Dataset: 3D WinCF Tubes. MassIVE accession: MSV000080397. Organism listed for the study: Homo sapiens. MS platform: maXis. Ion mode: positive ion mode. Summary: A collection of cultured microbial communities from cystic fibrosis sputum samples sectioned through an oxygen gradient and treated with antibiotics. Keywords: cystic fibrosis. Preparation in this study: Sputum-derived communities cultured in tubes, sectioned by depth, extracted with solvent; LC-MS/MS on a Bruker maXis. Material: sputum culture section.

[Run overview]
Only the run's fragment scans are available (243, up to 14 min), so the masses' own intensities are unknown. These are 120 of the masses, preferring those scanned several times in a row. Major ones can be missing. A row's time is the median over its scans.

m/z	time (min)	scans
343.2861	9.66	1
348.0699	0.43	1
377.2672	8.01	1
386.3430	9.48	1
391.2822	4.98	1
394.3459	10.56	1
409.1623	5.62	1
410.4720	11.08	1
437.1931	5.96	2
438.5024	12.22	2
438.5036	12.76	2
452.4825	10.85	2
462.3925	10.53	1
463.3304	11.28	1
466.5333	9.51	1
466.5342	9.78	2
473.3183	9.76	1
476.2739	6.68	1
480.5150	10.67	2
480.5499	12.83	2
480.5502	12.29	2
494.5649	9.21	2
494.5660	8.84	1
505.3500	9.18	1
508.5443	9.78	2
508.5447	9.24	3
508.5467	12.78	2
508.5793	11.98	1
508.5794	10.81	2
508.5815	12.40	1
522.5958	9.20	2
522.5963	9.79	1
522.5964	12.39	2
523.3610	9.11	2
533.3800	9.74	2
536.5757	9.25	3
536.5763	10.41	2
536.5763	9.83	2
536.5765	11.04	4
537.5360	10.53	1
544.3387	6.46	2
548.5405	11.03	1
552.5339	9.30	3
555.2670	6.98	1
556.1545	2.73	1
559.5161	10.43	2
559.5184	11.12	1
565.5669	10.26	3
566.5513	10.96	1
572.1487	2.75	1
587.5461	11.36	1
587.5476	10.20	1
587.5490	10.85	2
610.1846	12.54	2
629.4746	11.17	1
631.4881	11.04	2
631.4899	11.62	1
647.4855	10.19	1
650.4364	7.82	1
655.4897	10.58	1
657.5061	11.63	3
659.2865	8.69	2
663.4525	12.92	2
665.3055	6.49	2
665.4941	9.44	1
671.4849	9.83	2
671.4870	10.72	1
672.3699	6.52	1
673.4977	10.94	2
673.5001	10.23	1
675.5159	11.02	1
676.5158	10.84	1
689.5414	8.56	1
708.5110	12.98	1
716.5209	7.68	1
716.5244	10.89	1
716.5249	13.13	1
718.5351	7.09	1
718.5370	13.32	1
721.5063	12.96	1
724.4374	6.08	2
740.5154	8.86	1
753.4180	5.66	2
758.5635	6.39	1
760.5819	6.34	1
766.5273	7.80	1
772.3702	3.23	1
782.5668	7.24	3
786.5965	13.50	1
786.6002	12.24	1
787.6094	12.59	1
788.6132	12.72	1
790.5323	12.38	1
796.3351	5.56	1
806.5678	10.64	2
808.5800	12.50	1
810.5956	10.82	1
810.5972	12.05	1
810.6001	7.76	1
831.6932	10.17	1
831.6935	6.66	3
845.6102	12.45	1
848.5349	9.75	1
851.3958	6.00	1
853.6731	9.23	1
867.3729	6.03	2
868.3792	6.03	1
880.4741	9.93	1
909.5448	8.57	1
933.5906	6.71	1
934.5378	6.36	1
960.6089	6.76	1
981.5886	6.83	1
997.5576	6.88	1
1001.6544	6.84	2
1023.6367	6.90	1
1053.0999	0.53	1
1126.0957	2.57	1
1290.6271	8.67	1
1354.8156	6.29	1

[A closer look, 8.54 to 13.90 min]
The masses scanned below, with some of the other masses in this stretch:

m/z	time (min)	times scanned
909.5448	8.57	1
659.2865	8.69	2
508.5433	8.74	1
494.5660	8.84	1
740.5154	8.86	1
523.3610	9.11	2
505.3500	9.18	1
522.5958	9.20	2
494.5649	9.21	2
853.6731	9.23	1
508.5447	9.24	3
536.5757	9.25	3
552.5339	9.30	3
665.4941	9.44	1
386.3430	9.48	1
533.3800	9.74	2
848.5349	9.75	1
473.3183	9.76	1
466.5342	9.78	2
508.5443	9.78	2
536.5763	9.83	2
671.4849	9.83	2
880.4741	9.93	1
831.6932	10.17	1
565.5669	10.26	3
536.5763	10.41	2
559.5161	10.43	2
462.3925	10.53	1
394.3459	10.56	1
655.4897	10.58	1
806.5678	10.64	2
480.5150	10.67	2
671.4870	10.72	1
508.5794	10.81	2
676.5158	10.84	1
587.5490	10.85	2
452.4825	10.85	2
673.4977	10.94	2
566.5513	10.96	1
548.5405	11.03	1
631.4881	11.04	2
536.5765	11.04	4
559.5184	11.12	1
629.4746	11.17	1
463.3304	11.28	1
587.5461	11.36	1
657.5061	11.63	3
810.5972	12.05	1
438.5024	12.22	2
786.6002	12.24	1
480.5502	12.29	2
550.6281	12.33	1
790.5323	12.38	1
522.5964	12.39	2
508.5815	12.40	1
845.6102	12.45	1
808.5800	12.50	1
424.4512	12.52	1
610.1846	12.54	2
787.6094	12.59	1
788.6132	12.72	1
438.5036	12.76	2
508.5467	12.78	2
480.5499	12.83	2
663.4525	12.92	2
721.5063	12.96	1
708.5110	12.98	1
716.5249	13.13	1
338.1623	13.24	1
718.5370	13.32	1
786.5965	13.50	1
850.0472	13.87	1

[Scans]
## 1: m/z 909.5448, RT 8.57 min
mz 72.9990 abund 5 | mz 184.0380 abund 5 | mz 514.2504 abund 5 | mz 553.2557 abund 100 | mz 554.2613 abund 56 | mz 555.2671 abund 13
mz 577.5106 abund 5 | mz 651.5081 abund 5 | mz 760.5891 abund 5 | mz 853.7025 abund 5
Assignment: Tentatively the lipid PI 38:4 (C47H83O13P, [M+Na]+). This scan alone may not settle the call. Confidence 0.69.

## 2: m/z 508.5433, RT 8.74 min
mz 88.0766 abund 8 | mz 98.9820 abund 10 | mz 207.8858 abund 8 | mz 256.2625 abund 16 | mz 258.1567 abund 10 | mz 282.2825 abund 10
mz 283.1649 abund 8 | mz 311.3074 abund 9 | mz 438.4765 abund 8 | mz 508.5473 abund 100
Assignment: Tentative composition C34H70NO+. This scan alone may not settle the call.

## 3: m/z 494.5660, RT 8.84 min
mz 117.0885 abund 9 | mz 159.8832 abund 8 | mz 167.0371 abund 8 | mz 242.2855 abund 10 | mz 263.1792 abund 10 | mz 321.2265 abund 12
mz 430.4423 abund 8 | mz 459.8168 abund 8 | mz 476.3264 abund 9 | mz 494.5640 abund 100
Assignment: Tentative composition C34H72N+.

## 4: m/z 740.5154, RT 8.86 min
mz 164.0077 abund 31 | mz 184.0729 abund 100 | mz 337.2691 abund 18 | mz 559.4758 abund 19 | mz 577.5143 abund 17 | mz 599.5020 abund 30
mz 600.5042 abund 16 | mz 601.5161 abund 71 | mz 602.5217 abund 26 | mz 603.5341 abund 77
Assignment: Tentative composition C41H75NO8P+. Confidence 0.89. Class: Glycerophospholipids. This scan alone may not settle the call.
Fragment ions:
  577.5143 C37H69O4+
  599.5020 C39H67O4+
  600.5042 C35H71NO4P+
  601.5161 C39H69O4+
  603.5341 C39H71O4+

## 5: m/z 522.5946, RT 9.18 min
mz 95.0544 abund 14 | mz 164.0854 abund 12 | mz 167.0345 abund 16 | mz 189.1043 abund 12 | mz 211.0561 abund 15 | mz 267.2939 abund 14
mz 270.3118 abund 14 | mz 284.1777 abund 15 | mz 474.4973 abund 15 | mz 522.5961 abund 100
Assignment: Tentative composition C36H76N+. This scan alone may not settle the call. Some main peaks are unassigned, so the spectrum may be mixed.

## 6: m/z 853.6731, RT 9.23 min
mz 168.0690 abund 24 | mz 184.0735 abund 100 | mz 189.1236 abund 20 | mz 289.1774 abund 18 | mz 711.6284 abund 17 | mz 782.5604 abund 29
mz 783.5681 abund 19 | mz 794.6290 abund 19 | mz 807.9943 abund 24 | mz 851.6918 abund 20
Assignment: Tentative composition C49H94N2O7P+.
Fragment ions:
  189.1236 C8H17N2O3+
  289.1774 C18H25O3+

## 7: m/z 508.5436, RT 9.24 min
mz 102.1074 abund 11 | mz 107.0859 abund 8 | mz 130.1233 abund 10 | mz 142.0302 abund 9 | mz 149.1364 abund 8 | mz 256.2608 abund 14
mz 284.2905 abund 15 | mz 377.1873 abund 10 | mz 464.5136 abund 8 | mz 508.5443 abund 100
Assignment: Tentative composition C34H70NO+. This scan alone may not settle the call.

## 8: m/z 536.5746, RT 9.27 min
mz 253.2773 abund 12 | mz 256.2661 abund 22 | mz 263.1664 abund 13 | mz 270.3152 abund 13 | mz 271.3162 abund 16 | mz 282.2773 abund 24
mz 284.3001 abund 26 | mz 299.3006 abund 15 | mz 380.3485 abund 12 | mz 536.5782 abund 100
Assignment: Tentative composition C36H74NO+. This scan alone may not settle the call.

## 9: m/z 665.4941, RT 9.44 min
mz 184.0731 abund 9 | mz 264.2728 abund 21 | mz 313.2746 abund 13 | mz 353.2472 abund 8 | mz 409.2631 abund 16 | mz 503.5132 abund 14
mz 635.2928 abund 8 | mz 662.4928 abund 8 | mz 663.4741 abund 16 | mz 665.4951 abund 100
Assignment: Tentative composition C35H71NO8P+. What was isolated is the M+1 isotope of that ion.

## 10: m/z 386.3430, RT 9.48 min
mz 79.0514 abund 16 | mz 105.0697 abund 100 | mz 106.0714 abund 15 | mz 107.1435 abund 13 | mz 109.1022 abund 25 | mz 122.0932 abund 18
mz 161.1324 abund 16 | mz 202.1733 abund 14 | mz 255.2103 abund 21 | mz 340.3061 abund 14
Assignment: Ion formula C26H44NO+; adduct and structure open.

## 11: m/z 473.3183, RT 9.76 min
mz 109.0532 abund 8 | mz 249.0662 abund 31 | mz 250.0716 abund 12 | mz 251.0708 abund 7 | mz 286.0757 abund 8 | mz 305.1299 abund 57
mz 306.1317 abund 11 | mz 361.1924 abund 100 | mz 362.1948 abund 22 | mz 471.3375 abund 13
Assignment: C29H46O3P+; most likely C29H45O3P as [M+H]+. No structure assigned. Confidence 0.88. Class: Benzene and substituted derivatives. This scan alone may not settle the call.
Ranked candidates for C29H45O3P [M+H]+:
  0.22 CC(C)(C)c1ccc(OP(C)(=O)Oc2ccc(C(C)(C)C)cc2C(C)(C)C)c(C(C)(C)C)c1
  0.12 bis(2,4-ditert-butylphenyl) methyl phosphite, COP(Oc1ccc(C(C)(C)C)cc1C(C)(C)C)Oc1ccc(C(C)(C)C)cc1C(C)(C)C
  0.10 Cc1cc(C(C)(C)C)c(OP(O)Oc2ccc(C(C)(C)C)cc2C(C)(C)C)c(C(C)(C)C)c1
  0.56 none of these
Fragment ions:
  249.0662 C13H14O3P+
  305.1299 C17H22O3P+
  361.1924 C21H30O3P+

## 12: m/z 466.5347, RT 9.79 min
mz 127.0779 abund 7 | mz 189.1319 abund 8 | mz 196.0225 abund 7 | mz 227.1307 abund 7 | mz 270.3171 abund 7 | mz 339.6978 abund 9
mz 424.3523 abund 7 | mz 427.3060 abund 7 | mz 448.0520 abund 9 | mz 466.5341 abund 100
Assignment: Tentative composition C32H68N+.

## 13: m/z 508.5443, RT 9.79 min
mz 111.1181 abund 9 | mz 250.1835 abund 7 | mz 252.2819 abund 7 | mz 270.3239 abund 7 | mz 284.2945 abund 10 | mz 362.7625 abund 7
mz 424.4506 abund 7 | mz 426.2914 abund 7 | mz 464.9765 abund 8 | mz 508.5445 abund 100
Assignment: Tentative composition C34H70NO+.

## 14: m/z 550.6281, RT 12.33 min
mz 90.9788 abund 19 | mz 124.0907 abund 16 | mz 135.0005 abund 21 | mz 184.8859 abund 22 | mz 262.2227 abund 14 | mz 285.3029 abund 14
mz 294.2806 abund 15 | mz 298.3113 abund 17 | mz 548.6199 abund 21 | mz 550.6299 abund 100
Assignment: Tentative composition C38H80N+. Some main peaks are unassigned, so the spectrum may be mixed.

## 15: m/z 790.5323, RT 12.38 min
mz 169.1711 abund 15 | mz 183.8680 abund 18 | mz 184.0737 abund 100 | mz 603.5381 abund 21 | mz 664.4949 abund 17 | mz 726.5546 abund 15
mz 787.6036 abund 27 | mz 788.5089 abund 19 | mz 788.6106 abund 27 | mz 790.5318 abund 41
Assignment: Tentative composition C45H77NO8P+. This scan alone may not settle the call. Confidence 0.77.

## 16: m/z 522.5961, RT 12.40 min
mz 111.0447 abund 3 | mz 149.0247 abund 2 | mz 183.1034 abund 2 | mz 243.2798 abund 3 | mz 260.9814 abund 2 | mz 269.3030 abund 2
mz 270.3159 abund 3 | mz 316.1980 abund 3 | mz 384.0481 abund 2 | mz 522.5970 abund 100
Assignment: Tentative composition C36H76N+.

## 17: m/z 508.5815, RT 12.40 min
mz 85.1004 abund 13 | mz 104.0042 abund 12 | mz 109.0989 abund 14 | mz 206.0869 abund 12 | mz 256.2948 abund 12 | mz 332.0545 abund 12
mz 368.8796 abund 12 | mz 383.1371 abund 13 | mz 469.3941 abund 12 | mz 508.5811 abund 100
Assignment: Tentative composition C35H74N+. This scan alone may not settle the call. Some main peaks are unassigned, so the spectrum may be mixed.

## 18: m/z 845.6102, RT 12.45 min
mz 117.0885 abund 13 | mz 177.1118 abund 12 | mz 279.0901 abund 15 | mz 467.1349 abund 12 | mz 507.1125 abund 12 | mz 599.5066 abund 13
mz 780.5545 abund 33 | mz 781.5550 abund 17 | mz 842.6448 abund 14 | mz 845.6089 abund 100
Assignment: Tentative composition C48H86NaO10+. Another ion of the same compound would help confirm this.

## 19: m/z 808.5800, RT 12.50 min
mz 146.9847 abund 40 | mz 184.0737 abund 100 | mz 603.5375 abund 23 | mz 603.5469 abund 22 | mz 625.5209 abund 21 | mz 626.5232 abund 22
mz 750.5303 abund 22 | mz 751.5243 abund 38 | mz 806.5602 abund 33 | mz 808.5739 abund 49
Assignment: Tentatively the lipid PC 38:5 (C46H82NO8P, [M+H]+). This scan alone may not settle the call. Confidence 0.68.
Fragment ions:
  146.9847 C4H4O4P+
  603.5375 C39H71O4+
  625.5209 C41H69O4+
  751.5243 C43H76O8P+
  808.5739 C46H83NO8P+ precursor

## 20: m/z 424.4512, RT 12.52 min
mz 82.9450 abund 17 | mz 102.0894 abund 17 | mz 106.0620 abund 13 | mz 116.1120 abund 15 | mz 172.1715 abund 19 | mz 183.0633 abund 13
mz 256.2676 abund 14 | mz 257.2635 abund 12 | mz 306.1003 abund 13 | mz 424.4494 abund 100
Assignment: Tentative composition C28H58NO+. This scan alone may not settle the call. Some main peaks are unassigned, so the spectrum may be mixed.

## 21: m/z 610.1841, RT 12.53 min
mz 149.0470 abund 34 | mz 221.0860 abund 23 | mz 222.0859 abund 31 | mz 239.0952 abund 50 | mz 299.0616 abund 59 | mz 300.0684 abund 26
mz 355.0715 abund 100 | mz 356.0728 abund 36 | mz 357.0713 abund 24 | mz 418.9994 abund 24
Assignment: Likely siloxane background ion. This scan alone may not settle the call. Confidence 0.93.

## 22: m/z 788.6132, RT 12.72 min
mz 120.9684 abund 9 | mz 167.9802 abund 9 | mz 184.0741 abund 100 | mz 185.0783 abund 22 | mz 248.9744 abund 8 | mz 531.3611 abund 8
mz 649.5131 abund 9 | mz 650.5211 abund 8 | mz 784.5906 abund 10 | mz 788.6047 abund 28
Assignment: C44H87NO8P+; most likely C44H86NO8P as [M+H]+. No structure assigned. Confidence 0.78. Class: Glycerophospholipids.
Fragment ions:
  120.9684 C2H2O4P+
  649.5131 C36H74O7P+

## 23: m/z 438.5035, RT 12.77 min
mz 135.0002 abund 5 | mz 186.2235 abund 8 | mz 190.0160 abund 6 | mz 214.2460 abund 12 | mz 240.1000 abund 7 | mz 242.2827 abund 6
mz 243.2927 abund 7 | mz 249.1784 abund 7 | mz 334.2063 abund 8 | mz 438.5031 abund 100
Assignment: Tentative composition C30H64N+. This scan alone may not settle the call.

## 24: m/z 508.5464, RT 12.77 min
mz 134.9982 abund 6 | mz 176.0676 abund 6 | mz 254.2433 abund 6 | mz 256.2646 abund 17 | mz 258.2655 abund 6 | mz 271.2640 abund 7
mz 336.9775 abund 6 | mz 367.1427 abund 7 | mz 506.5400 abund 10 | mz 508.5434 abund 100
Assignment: Tentative composition C34H70NO+. This scan alone may not settle the call.

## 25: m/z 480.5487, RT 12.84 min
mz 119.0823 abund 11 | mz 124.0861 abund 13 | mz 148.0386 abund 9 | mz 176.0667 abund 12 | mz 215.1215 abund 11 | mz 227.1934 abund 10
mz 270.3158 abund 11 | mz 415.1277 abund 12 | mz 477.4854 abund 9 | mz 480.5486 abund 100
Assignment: Tentative composition C33H70N+. This scan alone may not settle the call.

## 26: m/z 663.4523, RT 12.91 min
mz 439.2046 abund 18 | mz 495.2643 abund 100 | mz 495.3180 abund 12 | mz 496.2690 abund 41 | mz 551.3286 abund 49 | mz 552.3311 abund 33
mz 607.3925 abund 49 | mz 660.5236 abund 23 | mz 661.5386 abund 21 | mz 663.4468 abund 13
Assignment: C42H64O4P+; most likely C42H63O4P as [M+H]+. No structure assigned. Confidence 0.88. Class: Organic phosphoric acids and derivatives.
Ranked candidates for C42H63O4P [M+H]+:
  0.34 Tris(2,4-di-tert-butylphenyl)phosphate, CC(C)(C)c1ccc(OP(=O)(Oc2ccc(C(C)(C)C)cc2C(C)(C)C)Oc2ccc(C(C)(C)C)cc2C(C)(C)C)c(C(C)(C)C)c1
  0.06 tris(2,6-ditert-butylphenyl) phosphate, CC(C)(C)c1cccc(C(C)(C)C)c1OP(=O)(Oc1c(C(C)(C)C)cccc1C(C)(C)C)Oc1c(C(C)(C)C)cccc1C(C)(C)C
  0.04 tris(2,3-ditert-butylphenyl) phosphate, CC(C)(C)c1cccc(OP(=O)(Oc2cccc(C(C)(C)C)c2C(C)(C)C)Oc2cccc(C(C)(C)C)c2C(C)(C)C)c1C(C)(C)C
  0.03 tris(2,5-ditert-butylphenyl) phosphate, CC(C)(C)c1ccc(C(C)(C)C)c(OP(=O)(Oc2cc(C(C)(C)C)ccc2C(C)(C)C)Oc2cc(C(C)(C)C)ccc2C(C)(C)C)c1
  0.53 none of these
Fragment ions:
  439.2046 C26H32O4P+
  495.2643 C30H40O4P+
  551.3286 C34H48O4P+
  607.3925 C38H56O4P+
  663.4468 C42H64O4P+ precursor

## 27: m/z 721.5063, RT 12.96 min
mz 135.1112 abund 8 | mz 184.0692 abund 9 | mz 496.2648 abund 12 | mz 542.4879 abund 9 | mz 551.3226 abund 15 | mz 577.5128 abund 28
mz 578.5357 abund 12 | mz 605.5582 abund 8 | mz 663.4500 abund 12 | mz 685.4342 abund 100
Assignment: Tentative composition C44H70N2O4P+. Another ion of the same compound would help confirm this. Some main peaks are unassigned, so the spectrum may be mixed.

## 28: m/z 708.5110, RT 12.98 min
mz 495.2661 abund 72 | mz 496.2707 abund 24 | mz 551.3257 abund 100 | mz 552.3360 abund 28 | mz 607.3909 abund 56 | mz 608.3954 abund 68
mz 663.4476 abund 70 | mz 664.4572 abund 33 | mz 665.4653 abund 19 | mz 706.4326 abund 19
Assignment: Precursor loses C2H7N to 663.4476. No confident formula. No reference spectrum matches.

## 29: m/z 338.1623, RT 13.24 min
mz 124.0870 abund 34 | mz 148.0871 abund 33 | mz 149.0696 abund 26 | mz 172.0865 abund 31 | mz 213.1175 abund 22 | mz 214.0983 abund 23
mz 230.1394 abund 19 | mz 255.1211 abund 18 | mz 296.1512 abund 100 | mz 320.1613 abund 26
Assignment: Precursor loses C2H2O to 296.1512. No confident formula. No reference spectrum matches.

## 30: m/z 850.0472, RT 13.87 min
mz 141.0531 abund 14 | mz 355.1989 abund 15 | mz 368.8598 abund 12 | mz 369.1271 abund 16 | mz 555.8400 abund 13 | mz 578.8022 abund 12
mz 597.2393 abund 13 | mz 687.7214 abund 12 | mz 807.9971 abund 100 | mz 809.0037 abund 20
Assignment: Precursor loses C3H6 to 807.9971. No confident formula. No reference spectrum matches.

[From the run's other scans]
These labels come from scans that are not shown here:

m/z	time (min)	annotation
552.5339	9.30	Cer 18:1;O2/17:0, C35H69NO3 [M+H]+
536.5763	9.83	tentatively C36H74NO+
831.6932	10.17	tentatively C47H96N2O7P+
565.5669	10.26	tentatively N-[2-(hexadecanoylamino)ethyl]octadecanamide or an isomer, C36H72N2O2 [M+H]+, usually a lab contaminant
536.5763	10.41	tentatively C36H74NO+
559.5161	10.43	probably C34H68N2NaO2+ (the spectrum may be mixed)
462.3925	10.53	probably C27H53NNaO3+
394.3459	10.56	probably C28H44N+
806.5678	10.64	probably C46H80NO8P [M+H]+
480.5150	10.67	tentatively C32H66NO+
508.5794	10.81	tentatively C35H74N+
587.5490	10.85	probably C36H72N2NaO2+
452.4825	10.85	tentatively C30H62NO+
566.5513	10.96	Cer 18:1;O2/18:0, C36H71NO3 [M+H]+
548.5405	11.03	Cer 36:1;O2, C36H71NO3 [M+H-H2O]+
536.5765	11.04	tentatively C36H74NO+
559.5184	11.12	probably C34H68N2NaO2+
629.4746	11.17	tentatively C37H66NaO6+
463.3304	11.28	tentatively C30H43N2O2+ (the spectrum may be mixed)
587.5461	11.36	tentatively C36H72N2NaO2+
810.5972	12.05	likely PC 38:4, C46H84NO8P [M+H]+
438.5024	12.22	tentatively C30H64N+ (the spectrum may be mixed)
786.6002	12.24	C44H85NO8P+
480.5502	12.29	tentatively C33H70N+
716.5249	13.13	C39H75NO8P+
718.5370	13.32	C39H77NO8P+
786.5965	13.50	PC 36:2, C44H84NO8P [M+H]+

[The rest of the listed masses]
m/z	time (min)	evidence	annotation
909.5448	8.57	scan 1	tentatively PI 38:4, C47H83O13P [M+Na]+
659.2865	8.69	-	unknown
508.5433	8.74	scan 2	tentatively C34H70NO+
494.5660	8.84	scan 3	tentatively C34H72N+
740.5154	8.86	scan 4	tentatively C41H75NO8P+
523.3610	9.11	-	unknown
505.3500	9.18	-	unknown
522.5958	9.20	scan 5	tentatively C36H76N+ (the spectrum may be mixed)
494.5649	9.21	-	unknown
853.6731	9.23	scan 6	tentatively C49H94N2O7P+
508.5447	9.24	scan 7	tentatively C34H70NO+
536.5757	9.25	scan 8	tentatively C36H74NO+
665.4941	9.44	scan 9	perhaps an isotope peak of C35H71NO8P+
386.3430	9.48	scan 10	probably C26H44NO+
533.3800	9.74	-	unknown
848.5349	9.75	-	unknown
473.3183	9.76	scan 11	probably C29H45O3P [M+H]+
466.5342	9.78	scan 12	tentatively C32H68N+
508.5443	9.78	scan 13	tentatively C34H70NO+
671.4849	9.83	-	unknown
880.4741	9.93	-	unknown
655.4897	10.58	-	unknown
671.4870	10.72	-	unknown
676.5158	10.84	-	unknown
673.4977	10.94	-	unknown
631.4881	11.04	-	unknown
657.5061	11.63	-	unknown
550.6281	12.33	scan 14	tentatively C38H80N+ (the spectrum may be mixed)
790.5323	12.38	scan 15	tentatively C45H77NO8P+
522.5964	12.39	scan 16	tentatively C36H76N+
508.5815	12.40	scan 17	tentatively C35H74N+ (the spectrum may be mixed)
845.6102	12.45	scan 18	tentatively C48H86NaO10+
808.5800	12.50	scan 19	tentatively PC 38:5, C46H82NO8P [M+H]+
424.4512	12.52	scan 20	tentatively C28H58NO+ (the spectrum may be mixed)
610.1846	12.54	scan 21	probably a siloxane background ion
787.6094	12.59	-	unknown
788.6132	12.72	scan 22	probably C44H86NO8P [M+H]+
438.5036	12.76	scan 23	tentatively C30H64N+
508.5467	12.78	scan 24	tentatively C34H70NO+
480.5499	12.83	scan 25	tentatively C33H70N+
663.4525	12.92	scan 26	probably C42H63O4P [M+H]+
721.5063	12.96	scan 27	tentatively C44H70N2O4P+ (the spectrum may be mixed)
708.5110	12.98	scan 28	unknown
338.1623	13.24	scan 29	unknown
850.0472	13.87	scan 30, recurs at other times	unknown (perhaps background, or a peak's tail)